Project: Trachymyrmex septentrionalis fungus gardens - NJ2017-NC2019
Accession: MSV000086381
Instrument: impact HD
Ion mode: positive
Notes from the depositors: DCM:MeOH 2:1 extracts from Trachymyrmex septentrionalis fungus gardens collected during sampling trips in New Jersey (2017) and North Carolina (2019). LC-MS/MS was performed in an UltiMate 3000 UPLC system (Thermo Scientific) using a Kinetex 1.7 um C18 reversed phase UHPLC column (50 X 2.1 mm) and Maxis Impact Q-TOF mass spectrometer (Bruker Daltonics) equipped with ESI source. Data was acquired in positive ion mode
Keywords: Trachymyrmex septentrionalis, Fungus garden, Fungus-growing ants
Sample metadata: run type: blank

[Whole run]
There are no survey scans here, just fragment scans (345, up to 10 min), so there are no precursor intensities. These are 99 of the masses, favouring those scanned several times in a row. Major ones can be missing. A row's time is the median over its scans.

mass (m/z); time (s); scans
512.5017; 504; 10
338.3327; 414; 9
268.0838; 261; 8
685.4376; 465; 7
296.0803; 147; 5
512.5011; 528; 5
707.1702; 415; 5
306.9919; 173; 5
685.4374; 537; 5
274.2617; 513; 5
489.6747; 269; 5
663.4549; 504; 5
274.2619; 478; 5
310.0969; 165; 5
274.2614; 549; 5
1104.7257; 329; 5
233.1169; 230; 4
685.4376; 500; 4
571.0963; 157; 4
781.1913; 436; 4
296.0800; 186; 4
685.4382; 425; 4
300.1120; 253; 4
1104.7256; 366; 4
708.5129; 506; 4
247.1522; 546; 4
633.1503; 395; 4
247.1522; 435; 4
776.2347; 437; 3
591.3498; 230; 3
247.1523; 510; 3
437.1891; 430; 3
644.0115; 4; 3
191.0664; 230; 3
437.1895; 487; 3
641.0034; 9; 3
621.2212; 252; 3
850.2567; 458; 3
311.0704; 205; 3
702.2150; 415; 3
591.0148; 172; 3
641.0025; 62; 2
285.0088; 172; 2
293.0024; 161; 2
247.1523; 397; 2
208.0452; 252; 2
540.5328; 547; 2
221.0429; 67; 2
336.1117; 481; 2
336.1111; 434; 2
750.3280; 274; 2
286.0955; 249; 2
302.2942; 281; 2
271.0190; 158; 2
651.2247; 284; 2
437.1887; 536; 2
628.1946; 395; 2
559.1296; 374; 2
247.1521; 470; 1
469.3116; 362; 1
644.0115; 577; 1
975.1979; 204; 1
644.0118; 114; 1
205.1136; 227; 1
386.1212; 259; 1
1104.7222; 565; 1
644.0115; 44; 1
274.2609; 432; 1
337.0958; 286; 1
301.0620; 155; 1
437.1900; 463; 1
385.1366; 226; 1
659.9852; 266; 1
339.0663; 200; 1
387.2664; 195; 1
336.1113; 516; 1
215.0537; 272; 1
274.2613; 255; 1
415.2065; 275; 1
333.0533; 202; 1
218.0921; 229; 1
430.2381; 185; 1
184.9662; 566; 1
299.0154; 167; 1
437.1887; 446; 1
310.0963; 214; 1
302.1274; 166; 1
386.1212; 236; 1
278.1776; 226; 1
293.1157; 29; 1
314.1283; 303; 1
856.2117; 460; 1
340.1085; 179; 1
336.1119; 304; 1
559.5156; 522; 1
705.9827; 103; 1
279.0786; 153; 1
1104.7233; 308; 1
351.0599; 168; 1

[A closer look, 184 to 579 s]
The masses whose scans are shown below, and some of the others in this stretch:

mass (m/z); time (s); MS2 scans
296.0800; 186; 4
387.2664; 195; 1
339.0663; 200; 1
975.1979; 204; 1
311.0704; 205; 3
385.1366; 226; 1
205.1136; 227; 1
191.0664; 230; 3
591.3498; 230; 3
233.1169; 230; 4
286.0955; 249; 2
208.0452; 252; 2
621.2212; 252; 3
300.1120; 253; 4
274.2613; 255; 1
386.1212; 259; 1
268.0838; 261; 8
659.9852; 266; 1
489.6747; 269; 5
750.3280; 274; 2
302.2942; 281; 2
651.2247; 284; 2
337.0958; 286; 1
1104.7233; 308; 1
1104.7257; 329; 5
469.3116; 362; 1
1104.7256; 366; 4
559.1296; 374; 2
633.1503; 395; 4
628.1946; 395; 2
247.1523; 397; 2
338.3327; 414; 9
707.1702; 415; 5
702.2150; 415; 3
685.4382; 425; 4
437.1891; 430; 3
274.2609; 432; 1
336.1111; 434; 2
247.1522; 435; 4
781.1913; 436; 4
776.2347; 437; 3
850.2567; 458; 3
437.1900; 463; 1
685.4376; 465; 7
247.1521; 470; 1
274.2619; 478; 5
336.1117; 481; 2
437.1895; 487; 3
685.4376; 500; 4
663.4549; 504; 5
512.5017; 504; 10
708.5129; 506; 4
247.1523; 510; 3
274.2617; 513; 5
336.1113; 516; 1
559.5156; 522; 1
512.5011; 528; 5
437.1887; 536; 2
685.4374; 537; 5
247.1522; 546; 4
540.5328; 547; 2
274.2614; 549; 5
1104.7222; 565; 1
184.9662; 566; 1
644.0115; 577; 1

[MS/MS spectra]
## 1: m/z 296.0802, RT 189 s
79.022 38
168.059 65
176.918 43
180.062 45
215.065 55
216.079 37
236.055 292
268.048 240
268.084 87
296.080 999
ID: Losses from the precursor: CO to 268.084, C2H4 to 268.048. No confident formula. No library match.

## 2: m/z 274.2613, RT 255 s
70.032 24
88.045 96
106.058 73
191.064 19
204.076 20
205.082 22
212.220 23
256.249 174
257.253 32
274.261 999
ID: Losses from the precursor: H2O to 256.249. No confident formula. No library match.

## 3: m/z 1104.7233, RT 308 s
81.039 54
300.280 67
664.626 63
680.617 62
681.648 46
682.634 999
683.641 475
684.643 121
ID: [M+H]+ of C54H106NO19P; a weak lead is MIPC-D (C24), CCCCCCCCCCCCCCCCCCCCCC(O)C(O)C(=O)NC(COP(=O)(O)OC1C(O)C(O)C(O)C(O)C1OC1OC(CO)C(O)C(O)C1O)C(O)C(O)CCCCCCCCCCCCCC or something close to it.
Structure candidates for C54H106NO19P [M+H]+, most likely first:
- MIPC-D (C24), CCCCCCCCCCCCCCCCCCCCCC(O)C(O)C(=O)NC(COP(=O)(O)OC1C(O)C(O)C(O)C(O)C1OC1OC(CO)C(O)C(O)C1O)C(O)C(O)CCCCCCCCCCCCCC 0.16
- not listed 0.84

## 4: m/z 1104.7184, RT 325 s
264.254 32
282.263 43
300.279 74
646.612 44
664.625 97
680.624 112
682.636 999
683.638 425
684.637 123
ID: Assigned product ions: 682.636 C42H84NO5+, 664.625 C42H82NO4+, 646.612 C42H80NO3+. [M+H]+ of C54H106NO19P; a weak lead is MIPC-D (C24), CCCCCCCCCCCCCCCCCCCCCC(O)C(O)C(=O)NC(COP(=O)(O)OC1C(O)C(O)C(O)C(O)C1OC1OC(CO)C(O)C(O)C1O)C(O)C(O)CCCCCCCCCCCCCC or something close to it.
Structure candidates for C54H106NO19P [M+H]+, most likely first:
- MIPC-D (C24), CCCCCCCCCCCCCCCCCCCCCC(O)C(O)C(=O)NC(COP(=O)(O)OC1C(O)C(O)C(O)C(O)C1OC1OC(CO)C(O)C(O)C1O)C(O)C(O)CCCCCCCCCCCCCC 0.16
- not listed 0.84

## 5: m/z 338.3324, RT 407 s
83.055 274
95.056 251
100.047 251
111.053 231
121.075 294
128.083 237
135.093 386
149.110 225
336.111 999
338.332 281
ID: No confident formula. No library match.

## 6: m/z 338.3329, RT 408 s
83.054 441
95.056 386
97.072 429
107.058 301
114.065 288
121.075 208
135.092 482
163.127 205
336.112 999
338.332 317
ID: Low-mass fragments fit 135.092 C8H11N2+. No confident formula. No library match.

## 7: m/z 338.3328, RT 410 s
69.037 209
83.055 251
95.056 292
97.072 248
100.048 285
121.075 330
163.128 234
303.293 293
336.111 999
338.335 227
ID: No confident formula. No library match.

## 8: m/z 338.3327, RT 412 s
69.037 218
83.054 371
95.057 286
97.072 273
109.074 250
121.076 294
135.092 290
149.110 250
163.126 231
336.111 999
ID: Low-mass fragments fit 135.092 C8H11N2+, 121.076 C7H9N2+. No confident formula. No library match.

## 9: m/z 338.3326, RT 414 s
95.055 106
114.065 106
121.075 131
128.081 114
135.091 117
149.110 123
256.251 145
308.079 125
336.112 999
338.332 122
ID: Low-mass fragments fit 128.081 C5H10N3O+. No confident formula. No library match.

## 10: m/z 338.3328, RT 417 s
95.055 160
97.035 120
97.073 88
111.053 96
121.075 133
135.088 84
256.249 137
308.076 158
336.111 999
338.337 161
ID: No confident formula. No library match.

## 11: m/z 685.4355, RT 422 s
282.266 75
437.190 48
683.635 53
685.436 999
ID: Composition C42H63NaO4P+; not identified further. This ion alone may not settle the call.

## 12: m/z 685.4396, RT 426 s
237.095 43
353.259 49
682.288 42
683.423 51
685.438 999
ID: Tentative composition C42H63NaO4P+. This ion alone may not settle the call.

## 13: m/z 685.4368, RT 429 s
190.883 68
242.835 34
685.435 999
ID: Composition C42H63NaO4P+; not identified further. This ion alone may not settle the call.

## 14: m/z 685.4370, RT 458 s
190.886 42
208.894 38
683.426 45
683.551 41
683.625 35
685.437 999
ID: Composition C42H63NaO4P+; not identified further. This ion alone may not settle the call.

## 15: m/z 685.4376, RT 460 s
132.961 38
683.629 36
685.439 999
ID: Tentative composition C42H63NaO4P+. This ion alone may not settle the call.

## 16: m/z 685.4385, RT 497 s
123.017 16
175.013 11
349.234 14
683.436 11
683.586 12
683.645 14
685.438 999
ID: Tentative composition C42H63NaO4P+. This ion alone may not settle the call.

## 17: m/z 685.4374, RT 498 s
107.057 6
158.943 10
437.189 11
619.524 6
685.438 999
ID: Composition C42H63NaO4P+; not identified further. This ion alone may not settle the call.

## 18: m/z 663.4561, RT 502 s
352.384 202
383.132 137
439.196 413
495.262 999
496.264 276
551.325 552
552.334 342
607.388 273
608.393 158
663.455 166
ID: Composition C42H64O4P+; not identified further. A better scan would help confirm this.

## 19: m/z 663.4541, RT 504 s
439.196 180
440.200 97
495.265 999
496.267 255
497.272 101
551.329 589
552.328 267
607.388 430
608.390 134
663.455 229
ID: Likely Tris(2,4-di-tert-butylphenyl)phosphate, CC(C)(C)c1ccc(OP(=O)(Oc2ccc(C(C)(C)C)cc2C(C)(C)C)Oc2ccc(C(C)(C)C)cc2C(C)(C)C)c(C(C)(C)C)c1 (C42H63O4P, [M+H]+).
Structure candidates for C42H63O4P [M+H]+, most likely first:
- Tris(2,4-di-tert-butylphenyl)phosphate, CC(C)(C)c1ccc(OP(=O)(Oc2ccc(C(C)(C)C)cc2C(C)(C)C)Oc2ccc(C(C)(C)C)cc2C(C)(C)C)c(C(C)(C)C)c1 0.84
- not listed 0.16

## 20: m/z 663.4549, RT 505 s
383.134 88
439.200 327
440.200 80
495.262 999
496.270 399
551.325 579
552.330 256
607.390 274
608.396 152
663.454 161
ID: Losses from the precursor: C4H8 to 607.390. Composition C42H64O4P+; not identified further. A better scan would help confirm this.

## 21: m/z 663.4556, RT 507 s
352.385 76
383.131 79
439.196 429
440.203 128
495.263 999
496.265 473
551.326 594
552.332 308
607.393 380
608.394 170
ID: Losses from the precursor: C4H8 to 607.393. Composition C42H64O4P+; not identified further. A better scan would help confirm this.

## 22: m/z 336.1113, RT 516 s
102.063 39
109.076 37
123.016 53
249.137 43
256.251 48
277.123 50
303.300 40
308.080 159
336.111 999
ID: Losses from the precursor: C2H4 to 308.080. Low-mass fragments fit 109.076 C6H9N2+. No confident formula. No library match.

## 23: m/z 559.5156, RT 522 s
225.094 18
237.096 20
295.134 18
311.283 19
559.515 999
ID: Reads as inorganic or metal-containing ion. A better scan would help confirm this.

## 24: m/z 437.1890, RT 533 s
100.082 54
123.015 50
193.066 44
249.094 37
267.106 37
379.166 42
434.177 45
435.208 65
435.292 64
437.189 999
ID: Tentative composition C25H29N2O3S+. A better scan would help confirm this.

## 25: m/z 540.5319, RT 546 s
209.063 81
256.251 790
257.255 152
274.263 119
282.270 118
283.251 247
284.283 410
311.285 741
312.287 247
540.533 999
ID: No confident formula. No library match.

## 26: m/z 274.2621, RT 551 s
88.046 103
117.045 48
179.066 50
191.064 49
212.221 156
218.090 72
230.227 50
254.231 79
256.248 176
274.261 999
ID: No confident formula. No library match.

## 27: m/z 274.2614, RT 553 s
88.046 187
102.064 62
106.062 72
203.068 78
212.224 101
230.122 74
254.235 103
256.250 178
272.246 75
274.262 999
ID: Losses from the precursor: H2O to 256.250. No confident formula. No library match.

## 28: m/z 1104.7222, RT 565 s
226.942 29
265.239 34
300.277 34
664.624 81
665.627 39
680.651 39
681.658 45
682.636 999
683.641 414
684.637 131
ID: [M+H]+ of C54H106NO19P; a weak lead is MIPC-D (C24), CCCCCCCCCCCCCCCCCCCCCC(O)C(O)C(=O)NC(COP(=O)(O)OC1C(O)C(O)C(O)C(O)C1OC1OC(CO)C(O)C(O)C1O)C(O)C(O)CCCCCCCCCCCCCC or something close to it.
Structure candidates for C54H106NO19P [M+H]+, most likely first:
- MIPC-D (C24), CCCCCCCCCCCCCCCCCCCCCC(O)C(O)C(=O)NC(COP(=O)(O)OC1C(O)C(O)C(O)C(O)C1OC1OC(CO)C(O)C(O)C1O)C(O)C(O)CCCCCCCCCCCCCC 0.10
- not listed 0.90

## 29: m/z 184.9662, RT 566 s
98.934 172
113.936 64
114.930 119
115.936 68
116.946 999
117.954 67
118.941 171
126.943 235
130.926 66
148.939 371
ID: Reads as inorganic or metal-containing ion.

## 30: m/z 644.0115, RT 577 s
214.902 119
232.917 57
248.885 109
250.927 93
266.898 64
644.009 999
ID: Reads as inorganic or metal-containing ion.

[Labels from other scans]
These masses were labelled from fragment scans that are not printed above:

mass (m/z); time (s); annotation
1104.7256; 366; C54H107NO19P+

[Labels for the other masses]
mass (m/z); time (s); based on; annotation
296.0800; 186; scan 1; unassigned
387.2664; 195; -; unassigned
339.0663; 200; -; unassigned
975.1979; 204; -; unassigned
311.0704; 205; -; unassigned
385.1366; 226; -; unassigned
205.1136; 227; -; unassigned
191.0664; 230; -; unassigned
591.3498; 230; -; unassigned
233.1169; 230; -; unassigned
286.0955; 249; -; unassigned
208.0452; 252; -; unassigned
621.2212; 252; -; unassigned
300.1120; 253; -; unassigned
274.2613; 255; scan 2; unassigned
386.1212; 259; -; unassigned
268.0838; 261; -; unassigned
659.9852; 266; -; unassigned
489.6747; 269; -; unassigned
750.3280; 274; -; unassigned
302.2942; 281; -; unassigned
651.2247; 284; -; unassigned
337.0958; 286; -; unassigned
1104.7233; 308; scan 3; tentatively MIPC-D (C24) or an isomer, C54H106NO19P [M+H]+
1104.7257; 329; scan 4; tentatively MIPC-D (C24) or an isomer, C54H106NO19P [M+H]+
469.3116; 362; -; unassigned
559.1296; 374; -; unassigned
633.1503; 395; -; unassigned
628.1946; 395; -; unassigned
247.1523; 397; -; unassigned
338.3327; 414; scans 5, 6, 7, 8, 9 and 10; unassigned
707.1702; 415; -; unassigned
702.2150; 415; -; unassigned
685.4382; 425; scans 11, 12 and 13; probably C42H63NaO4P+
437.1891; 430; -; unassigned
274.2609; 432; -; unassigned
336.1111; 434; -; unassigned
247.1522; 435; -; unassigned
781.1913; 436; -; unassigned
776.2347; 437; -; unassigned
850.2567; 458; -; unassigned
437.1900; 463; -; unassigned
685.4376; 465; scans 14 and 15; probably C42H63NaO4P+
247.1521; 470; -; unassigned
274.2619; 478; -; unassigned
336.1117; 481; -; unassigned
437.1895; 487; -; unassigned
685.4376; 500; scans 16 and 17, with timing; probably [M+Na]+ of the molecule that gives 663.4549 (likely Tris(2,4-di-tert-butylphenyl)phosphate), usually a lab contaminant
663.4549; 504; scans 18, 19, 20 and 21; likely Tris(2,4-di-tert-butylphenyl)phosphate, C42H63O4P [M+H]+, usually a lab contaminant
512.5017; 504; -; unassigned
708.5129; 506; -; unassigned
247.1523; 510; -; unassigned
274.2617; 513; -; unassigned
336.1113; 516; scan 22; unassigned
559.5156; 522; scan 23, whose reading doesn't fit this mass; unassigned
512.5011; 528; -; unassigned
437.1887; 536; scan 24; tentatively C25H29N2O3S+
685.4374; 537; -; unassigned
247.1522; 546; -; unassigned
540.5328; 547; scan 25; unassigned
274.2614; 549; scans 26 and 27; unassigned
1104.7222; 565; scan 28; tentatively MIPC-D (C24) or an isomer, C54H106NO19P [M+H]+
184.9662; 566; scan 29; probably an inorganic or metal-containing ion
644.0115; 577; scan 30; probably an inorganic or metal-containing ion

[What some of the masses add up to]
- At 504 s, 2 masses probably come from one molecule, likely Tris(2,4-di-tert-butylphenyl)phosphate (C42H63O4P), usually a lab contaminant: 663.4549 [M+H]+ and 685.4376 [M+Na]+.